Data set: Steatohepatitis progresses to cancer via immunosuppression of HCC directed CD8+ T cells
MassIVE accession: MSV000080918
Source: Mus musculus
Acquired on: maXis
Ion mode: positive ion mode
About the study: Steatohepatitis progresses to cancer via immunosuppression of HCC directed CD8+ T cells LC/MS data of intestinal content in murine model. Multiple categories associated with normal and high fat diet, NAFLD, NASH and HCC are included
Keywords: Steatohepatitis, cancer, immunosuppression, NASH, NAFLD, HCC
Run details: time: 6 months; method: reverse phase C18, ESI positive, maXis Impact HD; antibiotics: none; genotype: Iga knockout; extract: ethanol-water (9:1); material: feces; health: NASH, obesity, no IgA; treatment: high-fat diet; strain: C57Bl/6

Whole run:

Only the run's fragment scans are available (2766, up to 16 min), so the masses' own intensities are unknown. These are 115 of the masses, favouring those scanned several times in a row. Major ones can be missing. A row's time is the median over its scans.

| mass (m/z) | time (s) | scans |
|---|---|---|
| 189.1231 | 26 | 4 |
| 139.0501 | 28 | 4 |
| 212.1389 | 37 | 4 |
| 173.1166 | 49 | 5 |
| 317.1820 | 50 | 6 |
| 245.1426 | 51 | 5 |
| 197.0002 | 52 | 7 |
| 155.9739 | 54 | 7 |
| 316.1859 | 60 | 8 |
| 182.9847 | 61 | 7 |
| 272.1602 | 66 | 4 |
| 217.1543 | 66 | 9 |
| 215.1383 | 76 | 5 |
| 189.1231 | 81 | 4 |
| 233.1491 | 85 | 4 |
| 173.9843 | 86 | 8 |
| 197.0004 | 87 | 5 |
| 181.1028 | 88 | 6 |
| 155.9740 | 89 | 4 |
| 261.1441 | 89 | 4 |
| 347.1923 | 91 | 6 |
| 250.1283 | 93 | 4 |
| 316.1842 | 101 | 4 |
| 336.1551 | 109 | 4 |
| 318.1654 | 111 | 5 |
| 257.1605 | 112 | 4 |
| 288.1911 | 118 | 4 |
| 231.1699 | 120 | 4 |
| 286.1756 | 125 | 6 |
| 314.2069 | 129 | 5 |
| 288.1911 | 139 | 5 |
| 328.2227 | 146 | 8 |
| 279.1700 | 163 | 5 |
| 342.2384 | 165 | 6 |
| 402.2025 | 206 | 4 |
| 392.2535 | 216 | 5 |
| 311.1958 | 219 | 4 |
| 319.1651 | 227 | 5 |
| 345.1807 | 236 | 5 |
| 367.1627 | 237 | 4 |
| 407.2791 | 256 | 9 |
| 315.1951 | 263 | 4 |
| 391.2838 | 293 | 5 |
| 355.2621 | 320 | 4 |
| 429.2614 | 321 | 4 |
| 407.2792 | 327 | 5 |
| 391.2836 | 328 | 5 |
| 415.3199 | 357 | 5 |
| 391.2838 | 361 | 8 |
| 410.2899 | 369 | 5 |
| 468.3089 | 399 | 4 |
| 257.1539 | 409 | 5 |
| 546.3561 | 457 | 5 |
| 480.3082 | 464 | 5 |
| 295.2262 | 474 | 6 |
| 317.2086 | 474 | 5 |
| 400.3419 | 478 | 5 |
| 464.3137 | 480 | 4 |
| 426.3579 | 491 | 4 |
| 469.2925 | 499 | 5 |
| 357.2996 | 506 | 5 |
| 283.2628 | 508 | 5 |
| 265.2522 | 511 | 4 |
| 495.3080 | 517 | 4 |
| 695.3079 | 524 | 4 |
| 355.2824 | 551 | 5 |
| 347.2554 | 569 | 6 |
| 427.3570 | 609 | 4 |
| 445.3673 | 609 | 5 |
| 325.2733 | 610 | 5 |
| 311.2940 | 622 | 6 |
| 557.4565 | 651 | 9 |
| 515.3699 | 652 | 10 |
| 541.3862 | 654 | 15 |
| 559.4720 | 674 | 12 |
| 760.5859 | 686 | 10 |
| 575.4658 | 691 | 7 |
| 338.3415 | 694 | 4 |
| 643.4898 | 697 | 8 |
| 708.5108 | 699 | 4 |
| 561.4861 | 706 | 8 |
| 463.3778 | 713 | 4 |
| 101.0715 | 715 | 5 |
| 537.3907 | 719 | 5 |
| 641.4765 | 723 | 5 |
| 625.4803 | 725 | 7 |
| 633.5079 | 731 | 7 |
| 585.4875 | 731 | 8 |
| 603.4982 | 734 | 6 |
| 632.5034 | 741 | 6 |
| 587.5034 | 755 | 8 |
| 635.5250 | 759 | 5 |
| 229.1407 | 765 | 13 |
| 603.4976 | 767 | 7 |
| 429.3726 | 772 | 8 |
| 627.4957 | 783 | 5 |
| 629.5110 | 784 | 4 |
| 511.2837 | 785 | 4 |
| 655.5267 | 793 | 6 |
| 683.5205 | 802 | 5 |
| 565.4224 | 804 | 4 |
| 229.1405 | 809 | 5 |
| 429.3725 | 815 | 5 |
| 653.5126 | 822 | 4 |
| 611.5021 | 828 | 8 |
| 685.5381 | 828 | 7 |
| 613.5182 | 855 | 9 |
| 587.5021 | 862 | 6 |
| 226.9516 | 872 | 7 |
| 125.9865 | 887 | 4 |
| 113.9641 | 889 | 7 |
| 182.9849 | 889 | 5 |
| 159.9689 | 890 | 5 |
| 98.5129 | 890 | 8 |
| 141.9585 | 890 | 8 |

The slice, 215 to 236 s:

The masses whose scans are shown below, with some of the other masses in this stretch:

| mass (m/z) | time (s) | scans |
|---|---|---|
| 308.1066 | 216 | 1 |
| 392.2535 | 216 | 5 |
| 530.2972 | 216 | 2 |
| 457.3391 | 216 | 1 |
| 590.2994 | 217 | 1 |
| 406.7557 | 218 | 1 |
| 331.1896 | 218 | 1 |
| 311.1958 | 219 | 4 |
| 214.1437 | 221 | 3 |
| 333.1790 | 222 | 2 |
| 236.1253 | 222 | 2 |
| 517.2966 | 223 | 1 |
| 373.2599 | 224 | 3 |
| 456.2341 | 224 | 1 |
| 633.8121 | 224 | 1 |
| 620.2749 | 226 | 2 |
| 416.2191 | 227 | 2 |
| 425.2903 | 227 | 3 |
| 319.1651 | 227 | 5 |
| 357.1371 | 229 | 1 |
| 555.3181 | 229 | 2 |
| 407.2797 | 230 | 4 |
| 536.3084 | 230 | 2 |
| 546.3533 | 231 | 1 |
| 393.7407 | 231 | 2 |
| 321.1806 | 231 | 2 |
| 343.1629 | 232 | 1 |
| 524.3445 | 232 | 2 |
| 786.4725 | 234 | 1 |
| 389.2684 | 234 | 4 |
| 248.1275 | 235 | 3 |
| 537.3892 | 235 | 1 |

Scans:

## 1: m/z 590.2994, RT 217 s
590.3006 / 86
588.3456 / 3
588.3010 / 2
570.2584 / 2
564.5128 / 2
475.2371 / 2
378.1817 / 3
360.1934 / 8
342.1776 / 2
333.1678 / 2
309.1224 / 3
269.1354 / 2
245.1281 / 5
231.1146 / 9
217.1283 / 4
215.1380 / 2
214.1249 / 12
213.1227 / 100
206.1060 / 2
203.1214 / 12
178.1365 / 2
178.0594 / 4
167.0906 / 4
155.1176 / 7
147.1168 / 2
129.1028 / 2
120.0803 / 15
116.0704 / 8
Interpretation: C29H44N5O6S+; most likely C29H43N5O6S as [M+H]+. No structure assigned.
Chance of each structure for C29H43N5O6S [M+H]+: CSCCC(NC(=O)C(N)C(C)C)C(=O)NC(Cc1ccccc1)C(=O)N1CCCC1C(=O)N1CCCC1C(=O)O (in silico): 0.20; none of these: 0.80
Peak assignments: m/z 116.0704 C5H10NO2+; m/z 120.0803 C8H10N+; m/z 155.1176 C8H15N2O+; m/z 203.1214 C9H19N2OS+; m/z 213.1227 C10H17N2O3+; m/z 245.1281 C14H17N2O2+; m/z 590.3006 precursor

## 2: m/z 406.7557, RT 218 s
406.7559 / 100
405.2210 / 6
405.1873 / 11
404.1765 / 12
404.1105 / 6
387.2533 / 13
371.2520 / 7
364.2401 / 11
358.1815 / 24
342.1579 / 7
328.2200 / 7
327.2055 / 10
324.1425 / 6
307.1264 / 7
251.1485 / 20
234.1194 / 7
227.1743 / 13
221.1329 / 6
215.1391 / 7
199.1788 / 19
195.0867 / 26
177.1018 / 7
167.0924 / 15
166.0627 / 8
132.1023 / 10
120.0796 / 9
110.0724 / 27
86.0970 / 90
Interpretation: Low-mass fragments fit 132.1023 C6H14NO2+, 86.0970 C5H12N+.

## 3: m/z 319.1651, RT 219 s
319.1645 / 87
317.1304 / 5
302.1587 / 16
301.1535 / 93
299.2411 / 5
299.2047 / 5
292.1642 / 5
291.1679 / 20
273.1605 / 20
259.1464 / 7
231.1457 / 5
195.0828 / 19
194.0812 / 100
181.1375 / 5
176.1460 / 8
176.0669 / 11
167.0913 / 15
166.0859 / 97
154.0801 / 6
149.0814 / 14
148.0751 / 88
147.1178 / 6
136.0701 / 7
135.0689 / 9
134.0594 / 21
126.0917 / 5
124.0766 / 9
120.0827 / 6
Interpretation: C17H23N2O4+; most likely C17H22N2O4 as [M+H]+. No structure assigned.
Peak assignments: m/z 124.0766 C7H10NO+; m/z 126.0917 C7H12NO+; m/z 134.0594 C8H8NO+; m/z 148.0751 C9H10NO+; m/z 166.0859 C9H12NO2+; m/z 194.0812 C10H12NO3+; m/z 273.1605 C16H21N2O2+; m/z 301.1535 C17H21N2O3+; m/z 319.1645 precursor

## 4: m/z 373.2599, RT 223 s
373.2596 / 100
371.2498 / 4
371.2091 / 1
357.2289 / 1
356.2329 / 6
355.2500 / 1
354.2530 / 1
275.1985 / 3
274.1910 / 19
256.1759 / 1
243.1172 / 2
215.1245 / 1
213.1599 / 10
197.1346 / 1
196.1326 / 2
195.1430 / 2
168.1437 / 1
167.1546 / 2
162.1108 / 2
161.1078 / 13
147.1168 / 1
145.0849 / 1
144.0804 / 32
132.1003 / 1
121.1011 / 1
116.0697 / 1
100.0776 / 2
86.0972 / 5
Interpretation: C21H33N4O2+; most likely C21H32N4O2 as [M+H]+. No structure assigned.
Peak assignments: m/z 86.0972 C5H12N+; m/z 144.0804 C10H10N+; m/z 161.1078 C10H13N2+; m/z 167.1546 C10H19N2+; m/z 196.1326 C11H18NO2+; m/z 213.1599 C11H21N2O2+; m/z 274.1910 C16H24N3O+; m/z 356.2329 C21H30N3O2+; m/z 373.2596 precursor

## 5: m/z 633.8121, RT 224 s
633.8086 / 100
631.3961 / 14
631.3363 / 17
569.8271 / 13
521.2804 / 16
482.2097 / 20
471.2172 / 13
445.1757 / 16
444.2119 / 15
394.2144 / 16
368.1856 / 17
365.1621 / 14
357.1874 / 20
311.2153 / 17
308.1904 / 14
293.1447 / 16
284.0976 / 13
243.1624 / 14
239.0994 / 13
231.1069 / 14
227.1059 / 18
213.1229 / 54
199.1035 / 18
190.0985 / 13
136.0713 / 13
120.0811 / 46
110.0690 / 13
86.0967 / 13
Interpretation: Low-mass fragments fit 120.0811 C8H10N+, 86.0967 C5H12N+.

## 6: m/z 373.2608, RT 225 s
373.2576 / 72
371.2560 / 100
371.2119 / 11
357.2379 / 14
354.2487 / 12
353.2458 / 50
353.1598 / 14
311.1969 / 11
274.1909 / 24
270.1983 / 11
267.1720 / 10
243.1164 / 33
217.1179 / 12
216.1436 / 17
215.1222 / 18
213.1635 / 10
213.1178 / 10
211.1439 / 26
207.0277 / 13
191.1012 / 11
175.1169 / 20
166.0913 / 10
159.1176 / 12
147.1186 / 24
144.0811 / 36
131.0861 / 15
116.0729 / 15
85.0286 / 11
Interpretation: Composition C21H33N4O2+; not identified further. This scan alone may not settle the call. Some main peaks are unassigned, so the spectrum may be mixed.

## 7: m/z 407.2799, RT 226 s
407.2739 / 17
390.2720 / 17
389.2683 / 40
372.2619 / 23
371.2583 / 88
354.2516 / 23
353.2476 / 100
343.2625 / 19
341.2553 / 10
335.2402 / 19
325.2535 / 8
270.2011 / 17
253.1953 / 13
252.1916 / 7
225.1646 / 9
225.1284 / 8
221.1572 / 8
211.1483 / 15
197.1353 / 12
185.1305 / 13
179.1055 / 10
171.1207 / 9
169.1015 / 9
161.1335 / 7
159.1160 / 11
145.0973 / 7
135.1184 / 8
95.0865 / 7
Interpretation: Composition C24H39O5+; not identified further. This scan alone may not settle the call.
Chance of each structure: CC(CCC(=O)O)C1CCC2C3C(O)C(O)C4CC(O)CCC4(C)C3CC(O)C12C as [M+H-H2O]+: 0.06; 7-Ketodeoxycholic acid, CC(CCC(=O)O)C1CCC2C3C(=O)CC4CC(O)CCC4(C)C3CC(O)C12C as [M+H]+: 0.05; 3alpha,12beta-Dihydroxy-11-oxo-5beta-cholan-24-oic Acid, CC(CCC(=O)O)C1CCC2C3CCC4CC(O)CCC4(C)C3C(=O)C(O)C12C as [M+H]+: 0.03; 3-alpha-7-beta-12-keto, CC(CCC(=O)O)C1CCC2C3C(O)CC4CC(O)CCC4(C)C3CC(=O)C12C as [M+H]+: 0.03; none of these: 0.83
Peak assignments: m/z 159.1160 C12H15+; m/z 169.1015 C13H13+; m/z 211.1483 C16H19+; m/z 325.2535 C23H33O+; m/z 343.2625 C23H35O2+; m/z 353.2476 C24H33O2+; m/z 371.2583 C24H35O3+; m/z 389.2683 C24H37O4+

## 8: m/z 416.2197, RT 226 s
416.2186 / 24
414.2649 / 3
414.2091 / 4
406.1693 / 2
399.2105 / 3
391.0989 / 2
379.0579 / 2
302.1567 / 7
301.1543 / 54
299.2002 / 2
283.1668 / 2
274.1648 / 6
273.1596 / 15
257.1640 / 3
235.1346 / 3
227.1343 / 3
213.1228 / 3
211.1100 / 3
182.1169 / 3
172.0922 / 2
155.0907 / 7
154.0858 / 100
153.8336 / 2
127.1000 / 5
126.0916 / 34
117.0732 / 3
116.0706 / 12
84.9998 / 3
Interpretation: C22H30N3O5+; most likely C22H29N3O5 as [M+H]+. No structure assigned.
Peak assignments: m/z 116.0706 C5H10NO2+; m/z 126.0916 C7H12NO+; m/z 154.0858 C8H12NO2+; m/z 273.1596 C16H21N2O2+; m/z 301.1543 C17H21N2O3+; m/z 416.2186 precursor

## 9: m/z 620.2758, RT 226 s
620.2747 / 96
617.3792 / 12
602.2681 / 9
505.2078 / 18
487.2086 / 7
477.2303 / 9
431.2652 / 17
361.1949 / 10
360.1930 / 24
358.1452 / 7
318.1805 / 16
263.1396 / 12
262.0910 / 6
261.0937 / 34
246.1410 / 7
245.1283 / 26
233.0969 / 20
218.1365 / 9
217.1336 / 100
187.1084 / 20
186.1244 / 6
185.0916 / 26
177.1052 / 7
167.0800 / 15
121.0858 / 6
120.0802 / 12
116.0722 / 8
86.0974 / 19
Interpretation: C29H42N5O8S+; most likely C29H41N5O8S as [M+H]+. No structure assigned. This scan alone may not settle the call.
Chance of each structure for C29H41N5O8S [M+H]+: CSCCC(NC(=O)C(N)CCC(=O)O)C(=O)N1CCCC1C(=O)NC(Cc1ccccc1)C(=O)N1CCCC1C(=O)O (in silico): 0.19; none of these: 0.81
Peak assignments: m/z 120.0802 C8H10N+; m/z 121.0858 C5H13O3+; m/z 167.0800 C6H9N5O+•; m/z 177.1052 C7H17N2OS+; m/z 185.0916 C8H13N2O3+; m/z 186.1244 C8H16N3O2+; m/z 187.1084 C8H15N2O3+; m/z 217.1336 C13H17N2O+; m/z 233.0969 C17H13O+; m/z 245.1283 C14H17N2O2+; m/z 261.0937 C15H17O2S+; m/z 262.0910 C10H16NO7+; m/z 263.1396 C14H19N2O3+; m/z 318.1805 C17H24N3O3+; m/z 505.2078 C27H29N4O6+; m/z 620.2747 precursor

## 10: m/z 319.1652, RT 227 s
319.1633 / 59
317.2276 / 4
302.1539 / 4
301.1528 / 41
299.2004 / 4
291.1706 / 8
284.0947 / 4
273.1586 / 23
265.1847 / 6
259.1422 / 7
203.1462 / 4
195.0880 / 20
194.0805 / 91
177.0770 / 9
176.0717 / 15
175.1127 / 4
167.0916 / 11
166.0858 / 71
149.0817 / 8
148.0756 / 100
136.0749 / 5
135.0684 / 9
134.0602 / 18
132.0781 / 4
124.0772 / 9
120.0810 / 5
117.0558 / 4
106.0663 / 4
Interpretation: C17H23N2O4+; most likely C17H22N2O4 as [M+H]+. No structure assigned.
Peak assignments: m/z 120.0810 C8H10N+; m/z 134.0602 C8H8NO+; m/z 136.0749 C8H10NO+; m/z 148.0756 C9H10NO+; m/z 166.0858 C9H12NO2+; m/z 194.0805 C10H12NO3+; m/z 195.0880 C10H13NO3+•; m/z 273.1586 C16H21N2O2+; m/z 291.1706 C16H23N2O3+; m/z 319.1633 precursor

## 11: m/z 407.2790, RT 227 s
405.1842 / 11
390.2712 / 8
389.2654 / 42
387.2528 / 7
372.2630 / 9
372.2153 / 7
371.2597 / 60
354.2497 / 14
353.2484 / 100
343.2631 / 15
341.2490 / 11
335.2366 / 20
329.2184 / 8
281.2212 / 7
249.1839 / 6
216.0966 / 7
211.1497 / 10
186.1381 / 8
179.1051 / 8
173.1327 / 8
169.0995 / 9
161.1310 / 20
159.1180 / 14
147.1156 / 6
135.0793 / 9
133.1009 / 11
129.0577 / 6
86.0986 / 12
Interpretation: C24H39O5+; most likely C24H38O5 as [M+H]+. No structure assigned.

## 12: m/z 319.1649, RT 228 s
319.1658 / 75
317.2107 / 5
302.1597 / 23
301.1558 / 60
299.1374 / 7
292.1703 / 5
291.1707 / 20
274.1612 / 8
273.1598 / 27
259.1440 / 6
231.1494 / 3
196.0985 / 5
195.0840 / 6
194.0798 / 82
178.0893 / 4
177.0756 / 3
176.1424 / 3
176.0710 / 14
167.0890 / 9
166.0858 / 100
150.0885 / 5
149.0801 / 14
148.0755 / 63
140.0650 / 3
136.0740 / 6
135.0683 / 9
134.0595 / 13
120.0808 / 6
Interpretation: C17H23N2O4+; most likely C17H22N2O4 as [M+H]+. No structure assigned.
Peak assignments: m/z 120.0808 C8H10N+; m/z 134.0595 C8H8NO+; m/z 148.0755 C9H10NO+; m/z 166.0858 C9H12NO2+; m/z 176.0710 C10H10NO2+; m/z 259.1440 C15H19N2O2+; m/z 273.1598 C16H21N2O2+; m/z 291.1707 C16H23N2O3+; m/z 301.1558 C17H21N2O3+; m/z 319.1658 precursor

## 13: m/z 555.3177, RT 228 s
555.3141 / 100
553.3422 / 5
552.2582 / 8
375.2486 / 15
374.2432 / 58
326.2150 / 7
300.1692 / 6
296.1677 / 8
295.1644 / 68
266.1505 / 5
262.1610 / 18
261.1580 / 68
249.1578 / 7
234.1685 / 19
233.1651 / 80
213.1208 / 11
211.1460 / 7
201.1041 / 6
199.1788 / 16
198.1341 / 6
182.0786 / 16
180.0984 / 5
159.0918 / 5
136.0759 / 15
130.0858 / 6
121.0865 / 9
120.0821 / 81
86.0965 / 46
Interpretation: C30H43N4O6+; most likely C30H42N4O6 as [M+H]+. No structure assigned.
Chance of each structure for C30H42N4O6 [M+H]+: CC(C)CC(NC(=O)C(N)Cc1ccccc1)C(=O)NC(CC(C)C)C(=O)NC(Cc1ccc(O)cc1)C(=O)O (in silico): 0.07; CCC(C)C(NC(=O)C(N)Cc1ccccc1)C(=O)NC(CC(C)C)C(=O)NC(Cc1ccc(O)cc1)C(=O)O (in silico): 0.04; none of these: 0.89
Peak assignments: m/z 86.0965 C5H12N+; m/z 130.0858 C6H12NO2+; m/z 136.0759 C8H10NO+; m/z 159.0918 C10H11N2+; m/z 180.0984 C5H14N3O4+; m/z 233.1651 C14H21N2O+; m/z 266.1505 C13H20N3O3+; m/z 295.1644 C15H23N2O4+; m/z 300.1692 C17H22N3O2+; m/z 374.2432 C21H32N3O3+; m/z 555.3141 precursor

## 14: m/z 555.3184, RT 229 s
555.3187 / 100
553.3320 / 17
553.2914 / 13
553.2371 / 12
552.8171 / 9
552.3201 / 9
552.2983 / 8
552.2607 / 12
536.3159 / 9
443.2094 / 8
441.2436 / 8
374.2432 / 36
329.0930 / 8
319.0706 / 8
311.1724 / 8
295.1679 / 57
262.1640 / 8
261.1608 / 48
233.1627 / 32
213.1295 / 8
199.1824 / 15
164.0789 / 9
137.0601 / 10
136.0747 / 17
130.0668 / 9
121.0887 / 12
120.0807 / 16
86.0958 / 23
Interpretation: Tentative composition C30H43N4O6+.
Peak assignments: m/z 86.0958 C5H12N+; m/z 120.0807 C8H10N+; m/z 121.0887 C8H11N+•; m/z 136.0747 C8H10NO+; m/z 137.0601 C8H9O2+; m/z 261.1608 C15H21N2O2+; m/z 374.2432 C21H32N3O3+; m/z 443.2094 C28H29NO4+•; m/z 555.3187 precursor

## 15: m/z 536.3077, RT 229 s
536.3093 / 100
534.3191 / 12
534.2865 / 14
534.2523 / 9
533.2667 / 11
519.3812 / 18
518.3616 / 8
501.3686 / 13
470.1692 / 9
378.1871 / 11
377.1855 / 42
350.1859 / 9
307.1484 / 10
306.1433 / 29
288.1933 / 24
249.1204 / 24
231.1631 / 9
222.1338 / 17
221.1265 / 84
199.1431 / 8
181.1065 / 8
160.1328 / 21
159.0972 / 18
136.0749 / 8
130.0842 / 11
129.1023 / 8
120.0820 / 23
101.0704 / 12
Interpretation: Tentative composition C26H42N5O7+.
Peak assignments: m/z 101.0704 C4H9N2O+; m/z 129.1023 C6H13N2O+; m/z 136.0749 C8H10NO+; m/z 160.1328 C8H18NO2+; m/z 181.1065 C7H17O5+; m/z 199.1431 C10H19N2O2+; m/z 306.1433 C15H20N3O4+; m/z 350.1859 C23H26O3+•; m/z 377.1855 C23H25N2O3+; m/z 536.3093 precursor

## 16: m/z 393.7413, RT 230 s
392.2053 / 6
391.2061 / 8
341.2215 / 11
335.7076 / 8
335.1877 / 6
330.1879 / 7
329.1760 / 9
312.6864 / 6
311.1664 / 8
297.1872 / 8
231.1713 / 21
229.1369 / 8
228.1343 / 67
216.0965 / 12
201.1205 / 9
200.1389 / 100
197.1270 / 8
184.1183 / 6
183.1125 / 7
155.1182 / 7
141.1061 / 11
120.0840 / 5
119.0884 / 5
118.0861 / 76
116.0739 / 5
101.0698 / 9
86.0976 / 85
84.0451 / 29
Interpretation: Low-mass fragments fit 155.1182 C8H15N2O+, 118.0861 C5H12NO2+, 84.0451 C4H6NO+.

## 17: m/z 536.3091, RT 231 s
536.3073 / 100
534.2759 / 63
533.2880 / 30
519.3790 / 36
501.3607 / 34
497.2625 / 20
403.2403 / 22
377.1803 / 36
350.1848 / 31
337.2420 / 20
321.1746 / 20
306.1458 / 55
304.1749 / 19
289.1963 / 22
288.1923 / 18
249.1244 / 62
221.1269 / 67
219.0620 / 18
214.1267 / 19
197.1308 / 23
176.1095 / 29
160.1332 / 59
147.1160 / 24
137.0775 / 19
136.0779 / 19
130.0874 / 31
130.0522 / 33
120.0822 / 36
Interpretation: Low-mass fragments fit 160.1332 C8H18NO2+, 147.1160 C11H15+.

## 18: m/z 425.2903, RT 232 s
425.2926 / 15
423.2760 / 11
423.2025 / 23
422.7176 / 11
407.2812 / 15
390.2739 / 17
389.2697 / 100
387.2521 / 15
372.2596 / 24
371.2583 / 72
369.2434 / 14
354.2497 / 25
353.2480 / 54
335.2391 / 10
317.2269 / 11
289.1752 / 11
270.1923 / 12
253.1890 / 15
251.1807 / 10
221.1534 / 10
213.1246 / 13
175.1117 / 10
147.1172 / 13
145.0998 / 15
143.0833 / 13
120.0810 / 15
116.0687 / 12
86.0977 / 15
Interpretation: Ranked ion formulas (unconfirmed): C25H37N4O2+, score 0.19. Neutral losses: H2O to 407.2812, 2 H2O to 389.2697, 3 H2O to 371.2583. Low-mass fragments fit 147.1172 C11H15+, 120.0810 C8H10N+.

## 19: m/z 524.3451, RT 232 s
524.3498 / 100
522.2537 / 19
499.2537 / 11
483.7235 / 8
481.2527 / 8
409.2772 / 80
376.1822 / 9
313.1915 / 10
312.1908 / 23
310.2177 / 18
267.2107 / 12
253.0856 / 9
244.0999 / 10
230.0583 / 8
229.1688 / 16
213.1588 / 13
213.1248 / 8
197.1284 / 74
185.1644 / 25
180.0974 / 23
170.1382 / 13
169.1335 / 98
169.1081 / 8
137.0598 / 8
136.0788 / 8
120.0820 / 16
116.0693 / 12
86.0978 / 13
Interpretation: Low-mass fragments fit 169.1335 C9H17N2O+, 169.1081 C7H13N4O+.

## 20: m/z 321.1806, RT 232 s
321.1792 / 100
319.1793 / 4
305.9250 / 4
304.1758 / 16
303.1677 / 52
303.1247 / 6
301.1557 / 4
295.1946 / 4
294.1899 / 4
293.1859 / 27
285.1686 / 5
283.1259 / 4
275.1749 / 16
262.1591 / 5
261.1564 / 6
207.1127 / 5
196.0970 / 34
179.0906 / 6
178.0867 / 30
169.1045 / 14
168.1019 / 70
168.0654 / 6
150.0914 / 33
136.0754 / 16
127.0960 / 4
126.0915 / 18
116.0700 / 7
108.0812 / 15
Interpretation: C17H25N2O4+; most likely C17H24N2O4 as [M+H]+. No structure assigned.
Peak assignments: m/z 108.0812 C7H10N+; m/z 116.0700 C5H10NO2+; m/z 126.0915 C7H12NO+; m/z 136.0754 C8H10NO+; m/z 150.0914 C9H12NO+; m/z 168.0654 C8H10NO3+; m/z 168.1019 C9H14NO2+; m/z 178.0867 C10H12NO2+; m/z 196.0970 C10H14NO3+; m/z 207.1127 C11H15N2O2+; m/z 275.1749 C16H23N2O2+; m/z 293.1859 C16H25N2O3+; m/z 321.1792 precursor

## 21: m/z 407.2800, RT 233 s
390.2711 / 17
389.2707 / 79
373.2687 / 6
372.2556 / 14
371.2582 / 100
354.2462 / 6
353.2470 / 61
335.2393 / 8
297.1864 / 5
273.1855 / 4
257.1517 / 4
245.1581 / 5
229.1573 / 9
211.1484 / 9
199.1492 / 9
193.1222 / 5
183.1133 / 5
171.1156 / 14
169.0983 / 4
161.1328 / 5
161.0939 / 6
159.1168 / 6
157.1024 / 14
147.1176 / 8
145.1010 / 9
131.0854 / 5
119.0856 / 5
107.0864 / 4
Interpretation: Composition C24H39O5+; not identified further. This scan alone may not settle the call.
Chance of each structure for C24H38O5 [M+H]+: 3-alpha-7-beta-12-keto, CC(CCC(=O)O)C1CCC2C3C(O)CC4CC(O)CCC4(C)C3CC(=O)C12C: 0.06; 7-Ketodeoxycholic acid, CC(CCC(=O)O)C1CCC2C3C(=O)CC4CC(O)CCC4(C)C3CC(O)C12C: 0.04; 3alpha,12beta-Dihydroxy-11-oxo-5beta-cholan-24-oic Acid, CC(CCC(=O)O)C1CCC2C3CCC4CC(O)CCC4(C)C3C(=O)C(O)C12C: 0.03; none of these: 0.87
Peak assignments: m/z 107.0864 C8H11+; m/z 119.0856 C9H11+; m/z 131.0854 C10H11+; m/z 145.1010 C11H13+; m/z 147.1176 C11H15+; m/z 159.1168 C12H15+; m/z 161.1328 C12H17+; m/z 193.1222 C12H17O2+; m/z 211.1484 C16H19+; m/z 273.1855 C18H25O2+; m/z 353.2470 C24H33O2+; m/z 371.2582 C24H35O3+

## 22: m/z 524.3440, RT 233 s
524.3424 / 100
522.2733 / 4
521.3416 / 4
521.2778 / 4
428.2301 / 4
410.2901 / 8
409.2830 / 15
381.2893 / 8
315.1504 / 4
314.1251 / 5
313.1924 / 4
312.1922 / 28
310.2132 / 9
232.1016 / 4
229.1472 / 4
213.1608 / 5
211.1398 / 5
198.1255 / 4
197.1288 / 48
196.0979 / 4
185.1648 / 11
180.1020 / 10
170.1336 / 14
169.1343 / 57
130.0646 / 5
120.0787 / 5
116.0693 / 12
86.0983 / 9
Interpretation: C26H46N5O6+; most likely C26H45N5O6 as [M+H]+. No structure assigned. Class: Polypeptides.
Chance of each structure for C26H45N5O6 [M+H]+: CC(C)CC(NC(=O)C(N)C(C)C)C(=O)N1CCCC1C(=O)NC(C(=O)N1CCCC1C(=O)O)C(C)C: 0.07; CCC(C)C(NC(=O)C(N)C(C)C)C(=O)N1CCCC1C(=O)NC(C(=O)N1CCCC1C(=O)O)C(C)C (in silico): 0.03; none of these: 0.90
Peak assignments: m/z 130.0646 C9H8N+; m/z 169.1343 C9H17N2O+; m/z 180.1020 C10H14NO2+; m/z 185.1648 C10H21N2O+; m/z 197.1288 C10H17N2O2+; m/z 211.1398 C6H19N4O4+; m/z 310.2132 C16H28N3O3+; m/z 312.1922 C15H26N3O4+; m/z 381.2893 C25H37N2O+; m/z 524.3424 precursor

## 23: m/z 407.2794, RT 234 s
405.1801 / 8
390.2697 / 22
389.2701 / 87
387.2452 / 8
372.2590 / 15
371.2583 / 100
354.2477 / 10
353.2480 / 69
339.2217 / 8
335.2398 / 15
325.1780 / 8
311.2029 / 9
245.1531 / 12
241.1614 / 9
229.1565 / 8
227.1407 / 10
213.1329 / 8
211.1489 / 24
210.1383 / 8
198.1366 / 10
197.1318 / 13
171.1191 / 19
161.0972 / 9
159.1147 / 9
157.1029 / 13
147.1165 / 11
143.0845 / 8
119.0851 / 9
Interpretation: Tentatively 3-Dehydrocholic acid, CC(CCC(=O)O)C1CCC2C3C(O)CC4CC(=O)CCC4(C)C3CC(O)C12C or a related isomer (C24H38O5, [M+H]+). Class: Steroids and steroid derivatives.
Chance of each structure for C24H38O5 [M+H]+: 3-Dehydrocholic acid, CC(CCC(=O)O)C1CCC2C3C(O)CC4CC(=O)CCC4(C)C3CC(O)C12C: 0.24; none of these: 0.76
Peak assignments: m/z 119.0851 C9H11+; m/z 143.0845 C11H11+; m/z 147.1165 C11H15+; m/z 197.1318 C15H17+; m/z 211.1489 C16H19+; m/z 245.1531 C16H21O2+; m/z 353.2480 C24H33O2+; m/z 371.2583 C24H35O3+; m/z 389.2701 C24H37O4+

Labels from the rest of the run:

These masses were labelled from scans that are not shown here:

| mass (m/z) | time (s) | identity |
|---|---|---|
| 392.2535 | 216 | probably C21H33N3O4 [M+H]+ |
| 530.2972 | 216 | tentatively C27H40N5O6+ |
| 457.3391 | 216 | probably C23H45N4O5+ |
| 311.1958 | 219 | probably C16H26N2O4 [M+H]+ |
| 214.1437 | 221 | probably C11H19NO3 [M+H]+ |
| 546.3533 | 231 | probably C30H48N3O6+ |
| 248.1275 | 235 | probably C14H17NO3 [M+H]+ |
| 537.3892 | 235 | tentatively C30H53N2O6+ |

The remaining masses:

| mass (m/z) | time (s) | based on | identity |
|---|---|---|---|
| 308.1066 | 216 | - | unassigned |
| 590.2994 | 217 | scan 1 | probably C29H43N5O6S [M+H]+ |
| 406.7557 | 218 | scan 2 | unassigned |
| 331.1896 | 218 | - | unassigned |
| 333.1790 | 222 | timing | probably [M+Na]+ of the molecule that gives 311.1958 (C16H26N2O4) |
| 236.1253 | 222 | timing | probably [M+Na]+ of the molecule that gives 214.1437 (C11H19NO3) |
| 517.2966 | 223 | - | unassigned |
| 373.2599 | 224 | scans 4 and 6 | probably C21H32N4O2 [M+H]+ |
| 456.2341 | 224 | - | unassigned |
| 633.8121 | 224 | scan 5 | unassigned |
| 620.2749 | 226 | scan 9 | probably C29H41N5O8S [M+H]+ |
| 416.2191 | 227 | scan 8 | probably C22H29N3O5 [M+H]+ |
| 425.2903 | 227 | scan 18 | unassigned |
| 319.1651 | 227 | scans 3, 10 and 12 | probably C17H22N2O4 [M+H]+ |
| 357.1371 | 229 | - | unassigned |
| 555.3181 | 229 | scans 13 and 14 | probably C30H42N4O6 [M+H]+ |
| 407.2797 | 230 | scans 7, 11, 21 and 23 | tentatively 3-Dehydrocholic acid or an isomer, C24H38O5 [M+H]+ |
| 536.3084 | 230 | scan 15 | tentatively C26H42N5O7+ |
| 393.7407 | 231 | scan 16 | unassigned |
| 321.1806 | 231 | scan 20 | probably C17H24N2O4 [M+H]+ |
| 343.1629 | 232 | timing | probably [M+Na]+ of the molecule that gives 321.1806 (C17H24N2O4) |
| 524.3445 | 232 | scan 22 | probably C26H45N5O6 [M+H]+ |
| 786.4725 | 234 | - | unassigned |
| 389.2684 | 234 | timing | probably [M+H-H2O]+ of the molecule that gives 407.2797 (tentatively 3-Dehydrocholic acid or an isomer) |

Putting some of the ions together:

- At 219 s, 2 masses probably come from one molecule, C16H26N2O4: 311.1958 [M+H]+ and 333.1790 [M+Na]+.
- At 221 s, 2 masses probably come from one molecule, C11H19NO3: 214.1437 [M+H]+ and 236.1253 [M+Na]+.
- At 230 s, 2 masses probably come from one molecule, tentatively 3-Dehydrocholic acid or an isomer (C24H38O5): 407.2797 [M+H]+ and 389.2684 [M+H-H2O]+.
- At 231 s, 2 masses probably come from one molecule, C17H24N2O4: 321.1806 [M+H]+ and 343.1629 [M+Na]+.